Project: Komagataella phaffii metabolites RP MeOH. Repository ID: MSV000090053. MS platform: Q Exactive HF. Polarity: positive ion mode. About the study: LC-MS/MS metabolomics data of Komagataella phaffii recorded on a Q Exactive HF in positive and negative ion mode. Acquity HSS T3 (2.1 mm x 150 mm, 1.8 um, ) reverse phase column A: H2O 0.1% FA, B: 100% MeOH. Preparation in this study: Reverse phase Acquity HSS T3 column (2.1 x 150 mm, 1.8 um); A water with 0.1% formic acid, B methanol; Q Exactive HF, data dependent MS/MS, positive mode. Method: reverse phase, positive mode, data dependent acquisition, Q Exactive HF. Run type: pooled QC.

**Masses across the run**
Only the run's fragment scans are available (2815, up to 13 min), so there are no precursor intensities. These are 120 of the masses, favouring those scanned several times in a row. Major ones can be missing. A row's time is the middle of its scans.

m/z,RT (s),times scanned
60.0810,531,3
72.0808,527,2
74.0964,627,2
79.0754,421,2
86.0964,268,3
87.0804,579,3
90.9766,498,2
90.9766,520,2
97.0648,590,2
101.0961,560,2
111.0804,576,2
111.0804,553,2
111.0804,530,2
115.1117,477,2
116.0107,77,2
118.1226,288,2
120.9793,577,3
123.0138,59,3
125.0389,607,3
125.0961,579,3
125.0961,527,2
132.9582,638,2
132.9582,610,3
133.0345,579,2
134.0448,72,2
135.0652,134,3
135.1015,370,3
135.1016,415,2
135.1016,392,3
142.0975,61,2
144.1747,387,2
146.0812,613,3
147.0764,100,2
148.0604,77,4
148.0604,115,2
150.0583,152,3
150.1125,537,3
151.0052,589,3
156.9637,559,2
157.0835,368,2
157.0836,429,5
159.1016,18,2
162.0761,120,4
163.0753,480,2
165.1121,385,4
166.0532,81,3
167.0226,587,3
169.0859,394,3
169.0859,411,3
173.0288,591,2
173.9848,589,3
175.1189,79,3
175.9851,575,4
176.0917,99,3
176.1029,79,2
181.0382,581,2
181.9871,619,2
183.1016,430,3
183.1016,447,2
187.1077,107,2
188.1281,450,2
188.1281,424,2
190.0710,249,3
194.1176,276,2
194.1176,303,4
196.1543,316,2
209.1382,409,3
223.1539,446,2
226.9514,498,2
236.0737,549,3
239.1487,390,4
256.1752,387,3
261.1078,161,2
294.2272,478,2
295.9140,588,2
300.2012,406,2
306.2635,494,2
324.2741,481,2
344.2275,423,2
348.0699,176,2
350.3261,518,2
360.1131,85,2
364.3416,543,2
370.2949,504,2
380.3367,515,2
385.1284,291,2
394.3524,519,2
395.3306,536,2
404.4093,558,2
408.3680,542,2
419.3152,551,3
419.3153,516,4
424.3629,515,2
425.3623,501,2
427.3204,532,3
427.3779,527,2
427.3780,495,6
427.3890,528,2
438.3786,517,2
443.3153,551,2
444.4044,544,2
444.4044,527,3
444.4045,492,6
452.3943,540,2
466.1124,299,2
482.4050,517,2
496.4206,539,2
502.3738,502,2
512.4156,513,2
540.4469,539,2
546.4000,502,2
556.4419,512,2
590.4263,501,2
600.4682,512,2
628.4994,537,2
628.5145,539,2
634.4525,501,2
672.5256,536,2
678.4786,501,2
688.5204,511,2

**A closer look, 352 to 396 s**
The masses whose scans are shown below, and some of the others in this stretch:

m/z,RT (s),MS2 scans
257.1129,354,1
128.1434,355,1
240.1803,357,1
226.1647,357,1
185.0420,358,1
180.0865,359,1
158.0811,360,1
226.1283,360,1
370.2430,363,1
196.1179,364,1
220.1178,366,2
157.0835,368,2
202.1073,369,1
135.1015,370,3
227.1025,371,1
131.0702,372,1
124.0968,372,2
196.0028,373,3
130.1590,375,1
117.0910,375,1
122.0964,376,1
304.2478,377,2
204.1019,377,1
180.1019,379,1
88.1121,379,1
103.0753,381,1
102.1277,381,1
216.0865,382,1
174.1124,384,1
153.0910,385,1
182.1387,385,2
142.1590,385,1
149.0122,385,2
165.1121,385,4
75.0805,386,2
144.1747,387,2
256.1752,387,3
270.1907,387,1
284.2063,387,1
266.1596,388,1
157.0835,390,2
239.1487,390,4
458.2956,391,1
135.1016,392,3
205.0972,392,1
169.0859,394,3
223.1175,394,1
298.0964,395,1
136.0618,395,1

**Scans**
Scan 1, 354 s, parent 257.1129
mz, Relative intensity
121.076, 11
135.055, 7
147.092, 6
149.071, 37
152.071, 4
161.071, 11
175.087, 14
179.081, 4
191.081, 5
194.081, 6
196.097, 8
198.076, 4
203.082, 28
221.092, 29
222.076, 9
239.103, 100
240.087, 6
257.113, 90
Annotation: C11H17N2O5+; most likely C11H16N2O5 as [M+H]+. No structure assigned. Estimated probability 0.86.
Assigned peaks: 257.113 = C11H17N2O5+ (precursor) | 240.087 = C11H14NO5+ (NH3 lost) | 239.103 = C11H15N2O4+ (H2O lost) | 222.076 = C11H12NO4+ (H2O + NH3 lost) | 221.092 = C11H13N2O3+ (2 H2O lost) | 203.082 = C11H11N2O2+ (3 H2O lost) | 198.076 = C9H12NO4+ (C2H5NO lost) | 196.097 = C10H14NO3+ (CH3NO2 lost) | 194.081 = C10H12NO3+ (CH5NO2 lost) | 191.081 = C10H11N2O2+ | 179.081 = C9H11N2O2+ (C2H6O3 lost) | 175.087 = C10H11N2O+ | 161.071 = C9H9N2O+ | 149.071 = C8H9N2O+ | 147.092 = C9H11N2+ | 135.055 = C7H7N2O+ | 121.076 = C7H9N2+

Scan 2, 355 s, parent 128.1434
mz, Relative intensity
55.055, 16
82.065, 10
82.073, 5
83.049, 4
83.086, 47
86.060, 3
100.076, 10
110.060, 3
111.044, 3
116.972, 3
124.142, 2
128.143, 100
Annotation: Ion formula probably C8H18N+. The call may need more than this one scan. Estimated probability 0.84.
Assigned peaks: 128.143 = C8H18N+ (precursor) | 83.086 = C6H11+ (C2H7N lost) | 55.055 = C4H7+ (C4H11N lost)

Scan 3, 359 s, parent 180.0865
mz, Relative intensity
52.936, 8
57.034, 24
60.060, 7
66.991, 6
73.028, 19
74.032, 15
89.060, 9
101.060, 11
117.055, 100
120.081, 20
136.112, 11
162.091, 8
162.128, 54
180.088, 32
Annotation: Ion formula C6H14NO5+; adduct and structure open. Estimated probability 0.99.
Ranked candidates for C6H10O5 [M+NH4]+: (2-formyloxy-3-hydroxypropyl) acetate, CC(=O)OCC(CO)OC=O: 6% | (2-formyloxy-3-methoxypropyl) formate, COCC(COC=O)OC=O: 6% | (3-formyloxy-2-hydroxypropyl) acetate, CC(=O)OCC(O)COC=O (in silico): 5% | (3-formyloxy-2-methoxypropyl) formate, COC(COC=O)COC=O: 4% | something else: 79%
Assigned peaks: 180.088 = C6H14NO5+ (precursor) | 117.055 = C5H9O3+ (CH5NO2 lost) | 101.060 = C5H9O2+ (CH5NO3 lost) | 89.060 = C4H9O2+ (C2H5NO3 lost) | 73.028 = C3H5O2+ | 57.034 = C3H5O+

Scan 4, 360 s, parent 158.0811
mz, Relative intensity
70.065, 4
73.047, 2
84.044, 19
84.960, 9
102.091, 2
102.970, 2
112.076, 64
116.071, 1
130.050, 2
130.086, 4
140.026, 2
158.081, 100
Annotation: Ion formula C7H12NO3+; adduct and structure open. Estimated probability 1.00. Class: Carboxylic acids and derivatives.
Ranked candidates: 2-(ethylamino)pentanedioic acid, CCNC(CCC(=O)O)C(=O)O as [M+H-H2O]+: 10% | 1-ethyl-5-oxopyrrolidine-2-carboxylic acid, CCN1C(=O)CCC1C(=O)O as [M+H]+: 6% | something else: 84%
Assigned peaks: 158.081 = C7H12NO3+ (precursor) | 130.086 = C6H12NO2+ (CO lost) | 112.076 = C6H10NO+ (CH2O2 lost) | 84.044 = C4H6NO+ (C3H6O2 lost) | 70.065 = C4H8N+ (C3H4O3 lost)

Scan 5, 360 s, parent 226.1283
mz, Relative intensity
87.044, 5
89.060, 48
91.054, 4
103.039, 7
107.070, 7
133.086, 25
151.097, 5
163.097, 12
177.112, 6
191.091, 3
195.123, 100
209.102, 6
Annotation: Ion formula probably C8H20NO6+.

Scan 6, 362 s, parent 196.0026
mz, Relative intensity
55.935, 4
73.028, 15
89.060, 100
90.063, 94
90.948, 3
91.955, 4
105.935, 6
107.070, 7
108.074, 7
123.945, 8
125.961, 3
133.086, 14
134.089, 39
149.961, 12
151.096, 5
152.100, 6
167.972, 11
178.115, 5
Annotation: Likely inorganic or metal-containing ion. A better scan would help confirm this. Estimated probability 0.78.

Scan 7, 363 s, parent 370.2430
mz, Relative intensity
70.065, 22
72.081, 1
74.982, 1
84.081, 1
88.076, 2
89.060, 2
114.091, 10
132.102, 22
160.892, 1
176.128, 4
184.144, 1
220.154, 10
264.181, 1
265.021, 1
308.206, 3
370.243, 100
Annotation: C16H36NO8+; most likely C16H35NO8 as [M+H]+. No structure assigned. Estimated probability 0.98.
Ranked candidates for C16H35NO8 [M+H]+: OCCOCCNCCOCCOCCOCCOCCOCCO: 19% | OCCOCCOCCOCCNCCOCCOCCOCCO: 14% | OCCOCCOCCN(CCOCCO)CCOCCOCCO: 12% | OCCOCCOCCOCCN(CCOCCO)CCOCCO (in silico): 3% | something else: 52%
Assigned peaks: 370.243 = C16H36NO8+ (precursor) | 308.206 = C14H30NO6+ (C2H6O2 lost) | 264.181 = C12H26NO5+ | 220.154 = C10H22NO4+ | 176.128 = C8H18NO3+ | 132.102 = C6H14NO2+ | 114.091 = C6H12NO+ | 89.060 = C4H9O2+ | 88.076 = C4H10NO+ | 84.081 = C5H10N+ | 72.081 = C4H10N+ | 70.065 = C4H8N+

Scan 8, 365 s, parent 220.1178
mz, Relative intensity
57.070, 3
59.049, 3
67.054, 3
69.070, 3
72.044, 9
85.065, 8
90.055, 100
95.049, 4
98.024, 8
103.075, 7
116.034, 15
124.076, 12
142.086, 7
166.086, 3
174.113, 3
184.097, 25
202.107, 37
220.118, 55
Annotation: Putatively pantothenic acid (C9H17NO5, [M+H]+): CC(C)(CO)C(O)C(=O)NCCC(=O)O.
Assigned peaks: 220.118 = C9H18NO5+ (precursor) | 202.107 = C9H16NO4+ (H2O lost) | 184.097 = C9H14NO3+ (2 H2O lost) | 174.113 = C8H16NO3+ (CH2O2 lost) | 166.086 = C9H12NO2+ (3 H2O lost) | 142.086 = C7H12NO2+ (C2H6O3 lost) | 124.076 = C7H10NO+ | 116.034 = C4H6NO3+ | 103.075 = C5H11O2+ | 98.024 = C4H4NO2+ | 95.049 = C6H7O+ | 90.055 = C3H8NO2+ | 85.065 = C5H9O+ | 72.044 = C3H6NO+ | 69.070 = C5H9+ | 67.054 = C5H7+ | 59.049 = C3H7O+ | 57.070 = C4H9+

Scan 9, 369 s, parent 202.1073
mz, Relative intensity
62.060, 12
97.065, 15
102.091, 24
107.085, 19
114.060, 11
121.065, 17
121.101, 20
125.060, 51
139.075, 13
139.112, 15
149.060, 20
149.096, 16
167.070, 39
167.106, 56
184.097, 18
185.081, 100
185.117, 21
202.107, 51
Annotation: Ion formula C9H16NO4+; adduct and structure open. Estimated probability 1.00.
Assigned peaks: 202.107 = C9H16NO4+ (precursor) | 185.081 = C9H13O4+ (NH3 lost) | 184.097 = C9H14NO3+ (H2O lost) | 167.070 = C9H11O3+ (H2O + NH3 lost) | 149.060 = C9H9O2+ (2 H2O + NH3 lost) | 139.075 = C8H11O2+ (CH5NO2 lost) | 125.060 = C7H9O2+ (C2H7NO2 lost) | 121.065 = C8H9O+ | 107.085 = C8H11+ (CH5NO4 lost) | 97.065 = C6H9O+

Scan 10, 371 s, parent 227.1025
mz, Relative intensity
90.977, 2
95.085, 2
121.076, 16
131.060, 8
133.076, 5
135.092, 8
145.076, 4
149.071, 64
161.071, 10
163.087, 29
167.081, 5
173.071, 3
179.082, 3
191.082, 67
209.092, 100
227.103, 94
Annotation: C10H15N2O4+; most likely C10H14N2O4 as [M+H]+. No structure assigned. Estimated probability 0.86.
Assigned peaks: 227.103 = C10H15N2O4+ (precursor) | 209.092 = C10H13N2O3+ (H2O lost) | 191.082 = C10H11N2O2+ (2 H2O lost) | 167.081 = C8H11N2O2+ (C2H4O2 lost) | 163.087 = C9H11N2O+ (CH2O2 + H2O lost) | 161.071 = C9H9N2O+ | 149.071 = C8H9N2O+ (C2H6O3 lost) | 135.092 = C8H11N2+ (C2H4O4 lost) | 133.076 = C8H9N2+ (C2H6O4 lost) | 131.060 = C8H7N2+ | 121.076 = C7H9N2+

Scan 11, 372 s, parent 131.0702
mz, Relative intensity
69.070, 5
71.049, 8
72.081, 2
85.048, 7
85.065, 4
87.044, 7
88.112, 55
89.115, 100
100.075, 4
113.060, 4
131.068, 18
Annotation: Ion formula probably C6H11O3+. The call may need more than this one scan.

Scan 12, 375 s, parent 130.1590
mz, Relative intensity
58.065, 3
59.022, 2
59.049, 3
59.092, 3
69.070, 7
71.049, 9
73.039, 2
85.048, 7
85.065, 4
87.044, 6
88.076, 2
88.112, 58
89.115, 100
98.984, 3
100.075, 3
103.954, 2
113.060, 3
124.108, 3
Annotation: Ion formula C8H20N+; adduct and structure open. Much of the strong signal is not assigned to this ion.

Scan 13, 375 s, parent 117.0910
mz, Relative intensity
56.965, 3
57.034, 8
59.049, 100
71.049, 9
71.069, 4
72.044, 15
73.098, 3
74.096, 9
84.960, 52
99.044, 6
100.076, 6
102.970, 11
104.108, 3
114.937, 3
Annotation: Ion formula C6H13O2+; adduct and structure open. Estimated probability 0.95.
Assigned peaks: 71.049 = C4H7O+ (C2H6O lost) | 59.049 = C3H7O+ (C3H6O lost) | 57.034 = C3H5O+ (C3H8O lost)

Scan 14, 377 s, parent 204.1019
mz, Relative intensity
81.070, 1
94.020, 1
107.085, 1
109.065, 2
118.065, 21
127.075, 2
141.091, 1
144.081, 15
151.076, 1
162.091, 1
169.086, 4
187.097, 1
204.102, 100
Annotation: Ion formula C12H14NO2+; adduct and structure open. Estimated probability 1.00.
Assigned peaks: 204.102 = C12H14NO2+ (precursor) | 162.091 = C10H12NO+ (C2H2O lost) | 151.076 = C9H11O2+ (C3H3N lost) | 144.081 = C10H10N+ (C2H4O2 lost) | 127.075 = C7H11O2+ (C5H3N lost) | 118.065 = C8H8N+ (C4H6O2 lost) | 109.065 = C7H9O+ (C5H5NO lost) | 81.070 = C6H9+

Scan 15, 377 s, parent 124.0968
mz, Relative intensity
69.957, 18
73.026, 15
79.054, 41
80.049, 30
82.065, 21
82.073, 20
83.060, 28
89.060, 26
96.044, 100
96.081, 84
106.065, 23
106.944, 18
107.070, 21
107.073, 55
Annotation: Ion formula probably C4H14NO3+. A better scan would help confirm this.

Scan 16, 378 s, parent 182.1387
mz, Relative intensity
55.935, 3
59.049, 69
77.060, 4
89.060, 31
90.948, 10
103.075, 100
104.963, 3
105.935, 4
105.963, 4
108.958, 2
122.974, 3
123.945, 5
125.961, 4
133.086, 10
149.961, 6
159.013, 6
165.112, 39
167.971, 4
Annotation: [M+NH4]+ of C7H16O4; best candidate, uncertain: Triethylene glycol monomethyl ether, COCCOCCOCCO. Estimated probability 0.56. Class: Organooxygen compounds.
Ranked candidates for C7H16O4 [M+NH4]+: Triethylene glycol monomethyl ether, COCCOCCOCCO: 56% | something else: 44%
Assigned peaks: 165.112 = C7H17O4+ (NH3 lost) | 133.086 = C6H13O3+ | 103.075 = C5H11O2+ | 89.060 = C4H9O2+ | 77.060 = C3H9O2+ | 59.049 = C3H7O+

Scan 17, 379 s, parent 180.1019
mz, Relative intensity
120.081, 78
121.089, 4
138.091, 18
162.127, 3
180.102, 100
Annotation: Ion formula C10H14NO2+; adduct and structure open. Estimated probability 1.00.
Assigned peaks: 180.102 = C10H14NO2+ (precursor) | 138.091 = C8H12NO+ (C2H2O lost) | 120.081 = C8H10N+ (C2H4O2 lost)

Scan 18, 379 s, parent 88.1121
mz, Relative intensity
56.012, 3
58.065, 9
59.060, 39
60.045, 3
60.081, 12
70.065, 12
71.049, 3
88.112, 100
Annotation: C5H14N+; most likely C5H13N as [M+H]+. No structure assigned.

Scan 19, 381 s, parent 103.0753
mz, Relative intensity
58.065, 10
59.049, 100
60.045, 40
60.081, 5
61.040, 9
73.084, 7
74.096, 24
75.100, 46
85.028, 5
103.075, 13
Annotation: Ion formula C5H11O2+; adduct and structure open. May be an in-source fragment.

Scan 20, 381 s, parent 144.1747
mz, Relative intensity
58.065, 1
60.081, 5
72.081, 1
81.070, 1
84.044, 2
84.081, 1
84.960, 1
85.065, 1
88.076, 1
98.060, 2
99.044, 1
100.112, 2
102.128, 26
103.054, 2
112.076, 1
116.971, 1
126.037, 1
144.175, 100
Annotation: C9H22N+; most likely C9H21N as [M+H]+. No structure assigned. Estimated probability 0.99. Class: Organonitrogen compounds.
Ranked candidates for C9H21N [M+H]+: Tripropylamine, CCCN(CCC)CCC: 43% | Triisopropylamine, CC(C)N(C(C)C)C(C)C: 4% | something else: 53%
Assigned peaks: 144.175 = C9H22N+ (precursor) | 102.128 = C6H16N+ (C3H6 lost) | 100.112 = C6H14N+ (C3H8 lost) | 60.081 = C3H10N+ (C6H12 lost)

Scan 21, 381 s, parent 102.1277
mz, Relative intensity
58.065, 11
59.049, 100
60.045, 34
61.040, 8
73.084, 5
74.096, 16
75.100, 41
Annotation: C6H16N+; most likely C6H15N as [M+H]+. No structure assigned. Much of the strong signal is not assigned to this ion.

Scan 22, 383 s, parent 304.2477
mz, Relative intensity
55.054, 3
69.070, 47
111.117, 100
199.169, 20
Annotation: Likely 2,2,4-Trimethyl-1,3-pentadienol diisobutyrate, CC(C)C(=O)OCC(C)(C)C(OC(=O)C(C)C)C(C)C or a close isomer (C16H30O4, [M+NH4]+). Estimated probability 0.90. Class: Carboxylic acids and derivatives.
Ranked candidates for C16H30O4 [M+NH4]+: 2,2,4-Trimethyl-1,3-pentadienol diisobutyrate, CC(C)C(=O)OCC(C)(C)C(OC(=O)C(C)C)C(C)C: 45% | something else: 55%
Assigned peaks: 199.169 = C12H23O2+ | 111.117 = C8H15+ | 69.070 = C5H9+

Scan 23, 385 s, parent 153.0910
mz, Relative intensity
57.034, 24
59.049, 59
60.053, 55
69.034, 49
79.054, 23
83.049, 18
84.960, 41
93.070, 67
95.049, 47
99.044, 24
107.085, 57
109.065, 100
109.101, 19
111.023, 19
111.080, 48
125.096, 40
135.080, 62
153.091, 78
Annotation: Ion formula C9H13O2+; adduct and structure open. Estimated probability 1.00.
Assigned peaks: 153.091 = C9H13O2+ (precursor) | 135.080 = C9H11O+ (H2O lost) | 125.096 = C8H13O+ (CO lost) | 111.080 = C7H11O+ (C2H2O lost) | 109.101 = C8H13+ (CO2 lost) | 109.065 = C7H9O+ (C2H4O lost) | 107.085 = C8H11+ (CH2O2 lost) | 99.044 = C5H7O2+ (C4H6 lost) | 95.049 = C6H7O+ (C3H6O lost) | 93.070 = C7H9+ (C2H4O2 lost) | 83.049 = C5H7O+ (C4H6O lost) | 79.054 = C6H7+ (C3H6O2 lost) | 69.034 = C4H5O+ (C5H8O lost) | 59.049 = C3H7O+ (C6H6O lost) | 57.034 = C3H5O+ (C6H8O lost)

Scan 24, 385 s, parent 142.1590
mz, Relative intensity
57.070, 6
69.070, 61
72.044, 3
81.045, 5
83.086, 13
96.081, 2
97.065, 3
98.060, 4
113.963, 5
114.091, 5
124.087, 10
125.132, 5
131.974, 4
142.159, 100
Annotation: Ion formula C9H20N+; adduct and structure open. Estimated probability 1.00.
Assigned peaks: 142.159 = C9H20N+ (precursor) | 125.132 = C9H17+ (NH3 lost) | 83.086 = C6H11+ (C3H9N lost) | 69.070 = C5H9+ (C4H11N lost) | 57.070 = C4H9+ (C5H11N lost)

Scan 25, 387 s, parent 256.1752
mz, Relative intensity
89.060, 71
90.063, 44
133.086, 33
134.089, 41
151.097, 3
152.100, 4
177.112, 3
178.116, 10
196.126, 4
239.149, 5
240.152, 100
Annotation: Ion formula C10H26NO6+; adduct and structure open. This ion alone may not settle the call. Much of the strong signal is not assigned to this ion.

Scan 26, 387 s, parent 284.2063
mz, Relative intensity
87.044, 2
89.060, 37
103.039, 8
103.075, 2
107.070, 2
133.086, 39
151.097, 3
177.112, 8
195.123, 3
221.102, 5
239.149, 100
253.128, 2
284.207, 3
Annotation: [M+NH4]+ of C12H26O6; best candidate, uncertain: 3,6,9,12,15-Pentaoxaheptadecan-1-ol, CCOCCOCCOCCOCCOCCO. Estimated probability 0.54. Class: Organooxygen compounds.
Ranked candidates for C12H26O6 [M+NH4]+: 3,6,9,12,15-Pentaoxaheptadecan-1-ol, CCOCCOCCOCCOCCOCCO: 54% | something else: 46%
Assigned peaks: 284.207 = C12H30NO6+ (precursor) | 239.149 = C10H23O6+ (C2H7N lost) | 133.086 = C6H13O3+ | 103.039 = C4H7O3+ | 89.060 = C4H9O2+

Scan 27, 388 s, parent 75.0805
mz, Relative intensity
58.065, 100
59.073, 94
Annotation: Ion formula probably C4H11O+. Much of the strong signal is not assigned to this ion.

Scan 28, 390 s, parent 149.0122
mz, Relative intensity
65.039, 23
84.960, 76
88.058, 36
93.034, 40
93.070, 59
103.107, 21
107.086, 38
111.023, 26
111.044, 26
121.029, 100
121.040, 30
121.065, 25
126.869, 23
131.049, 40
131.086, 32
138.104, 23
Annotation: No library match. No formula scored well.

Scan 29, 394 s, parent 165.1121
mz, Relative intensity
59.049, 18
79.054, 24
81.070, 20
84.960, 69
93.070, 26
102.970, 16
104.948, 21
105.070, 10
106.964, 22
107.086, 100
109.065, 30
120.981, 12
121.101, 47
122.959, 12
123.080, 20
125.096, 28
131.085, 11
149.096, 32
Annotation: This mass peaks at the same time as that of scan 16, and together they fit one molecule, C7H16O4, as [M+NH4]+ there and [M+H]+ here. That would make the ion C7H17O4+.

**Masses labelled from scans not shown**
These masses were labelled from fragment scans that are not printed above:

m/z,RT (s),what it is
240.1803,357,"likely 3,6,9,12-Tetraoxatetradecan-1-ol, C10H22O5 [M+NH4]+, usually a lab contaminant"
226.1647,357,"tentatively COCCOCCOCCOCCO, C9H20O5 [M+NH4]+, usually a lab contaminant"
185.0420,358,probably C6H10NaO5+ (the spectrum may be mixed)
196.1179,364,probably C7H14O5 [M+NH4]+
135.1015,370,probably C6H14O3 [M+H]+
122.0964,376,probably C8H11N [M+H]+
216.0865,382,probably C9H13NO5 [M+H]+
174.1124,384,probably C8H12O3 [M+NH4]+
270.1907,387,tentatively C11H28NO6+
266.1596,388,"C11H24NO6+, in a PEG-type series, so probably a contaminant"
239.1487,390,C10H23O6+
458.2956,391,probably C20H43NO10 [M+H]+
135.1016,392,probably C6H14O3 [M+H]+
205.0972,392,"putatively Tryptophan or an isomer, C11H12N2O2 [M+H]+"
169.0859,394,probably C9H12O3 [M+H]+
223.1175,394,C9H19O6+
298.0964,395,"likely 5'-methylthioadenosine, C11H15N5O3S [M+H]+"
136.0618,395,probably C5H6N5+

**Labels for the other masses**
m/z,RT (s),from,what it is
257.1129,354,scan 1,probably C11H16N2O5 [M+H]+
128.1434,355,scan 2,tentatively C8H18N+
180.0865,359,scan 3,C6H14NO5+
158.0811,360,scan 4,C7H12NO3+
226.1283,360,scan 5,tentatively C8H20NO6+
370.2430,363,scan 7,probably C16H35NO8 [M+H]+
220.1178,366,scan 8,"putatively pantothenic acid, C9H17NO5 [M+H]+"
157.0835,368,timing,probably [M+Na]+ of the molecule that gives 135.1015 (C6H14O3)
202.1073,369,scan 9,C9H16NO4+
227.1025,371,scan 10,probably C10H14N2O4 [M+H]+
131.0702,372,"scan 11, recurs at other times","tentatively C6H11O3+ (perhaps background, or a peak's tail)"
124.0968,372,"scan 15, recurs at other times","tentatively C4H14NO3+ (perhaps background, or a peak's tail)"
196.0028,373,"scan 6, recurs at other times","probably an inorganic or metal-containing ion (perhaps background, or a peak's tail)"
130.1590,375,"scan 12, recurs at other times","probably C8H20N+ (the spectrum may be mixed) (perhaps background, or a peak's tail)"
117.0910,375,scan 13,C6H13O2+
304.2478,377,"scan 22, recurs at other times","likely 2,2,4-Trimethyl-1,3-pentadienol diisobutyrate or an isomer, C16H30O4 [M+NH4]+, usually a lab contaminant (perhaps background, or a peak's tail)"
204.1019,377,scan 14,C12H14NO2+
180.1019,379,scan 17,C10H14NO2+
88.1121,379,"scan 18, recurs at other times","probably C5H13N [M+H]+ (perhaps background, or a peak's tail)"
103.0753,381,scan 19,probably C5H11O2+
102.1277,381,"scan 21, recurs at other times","probably C6H15N [M+H]+ (the spectrum may be mixed) (perhaps background, or a peak's tail)"
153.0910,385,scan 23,C9H13O2+
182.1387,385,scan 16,"tentatively Triethylene glycol monomethyl ether, C7H16O4 [M+NH4]+, usually a lab contaminant"
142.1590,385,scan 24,C9H20N+
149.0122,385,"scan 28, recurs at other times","no label (perhaps background, or a peak's tail)"
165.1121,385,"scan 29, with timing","probably [M+H]+ of the molecule that gives 182.1387 (tentatively Triethylene glycol monomethyl ether), usually a lab contaminant"
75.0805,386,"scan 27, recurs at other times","tentatively C4H11O+ (the spectrum may be mixed) (perhaps background, or a peak's tail)"
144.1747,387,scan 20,probably C9H21N [M+H]+
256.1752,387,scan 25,"probably C10H26NO6+ (the spectrum may be mixed), in a PEG-type series, so probably a contaminant"
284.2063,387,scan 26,"tentatively 3,6,9,12,15-Pentaoxaheptadecan-1-ol, C12H26O6 [M+NH4]+, usually a lab contaminant"
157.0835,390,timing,probably [M+Na]+ of the molecule that gives 135.1016 (C6H14O3)

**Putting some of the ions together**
- At 370 s, 2 masses probably come from one molecule, C6H14O3: 135.1015 [M+H]+ and 157.0835 [M+Na]+.
- At 385 s, 2 masses probably come from one molecule, tentatively Triethylene glycol monomethyl ether (C7H16O4), usually a lab contaminant: 182.1387 [M+NH4]+ and 165.1121 [M+H]+.
- At 392 s, 2 masses probably come from one molecule, C6H14O3: 135.1016 [M+H]+ and 157.0835 [M+Na]+.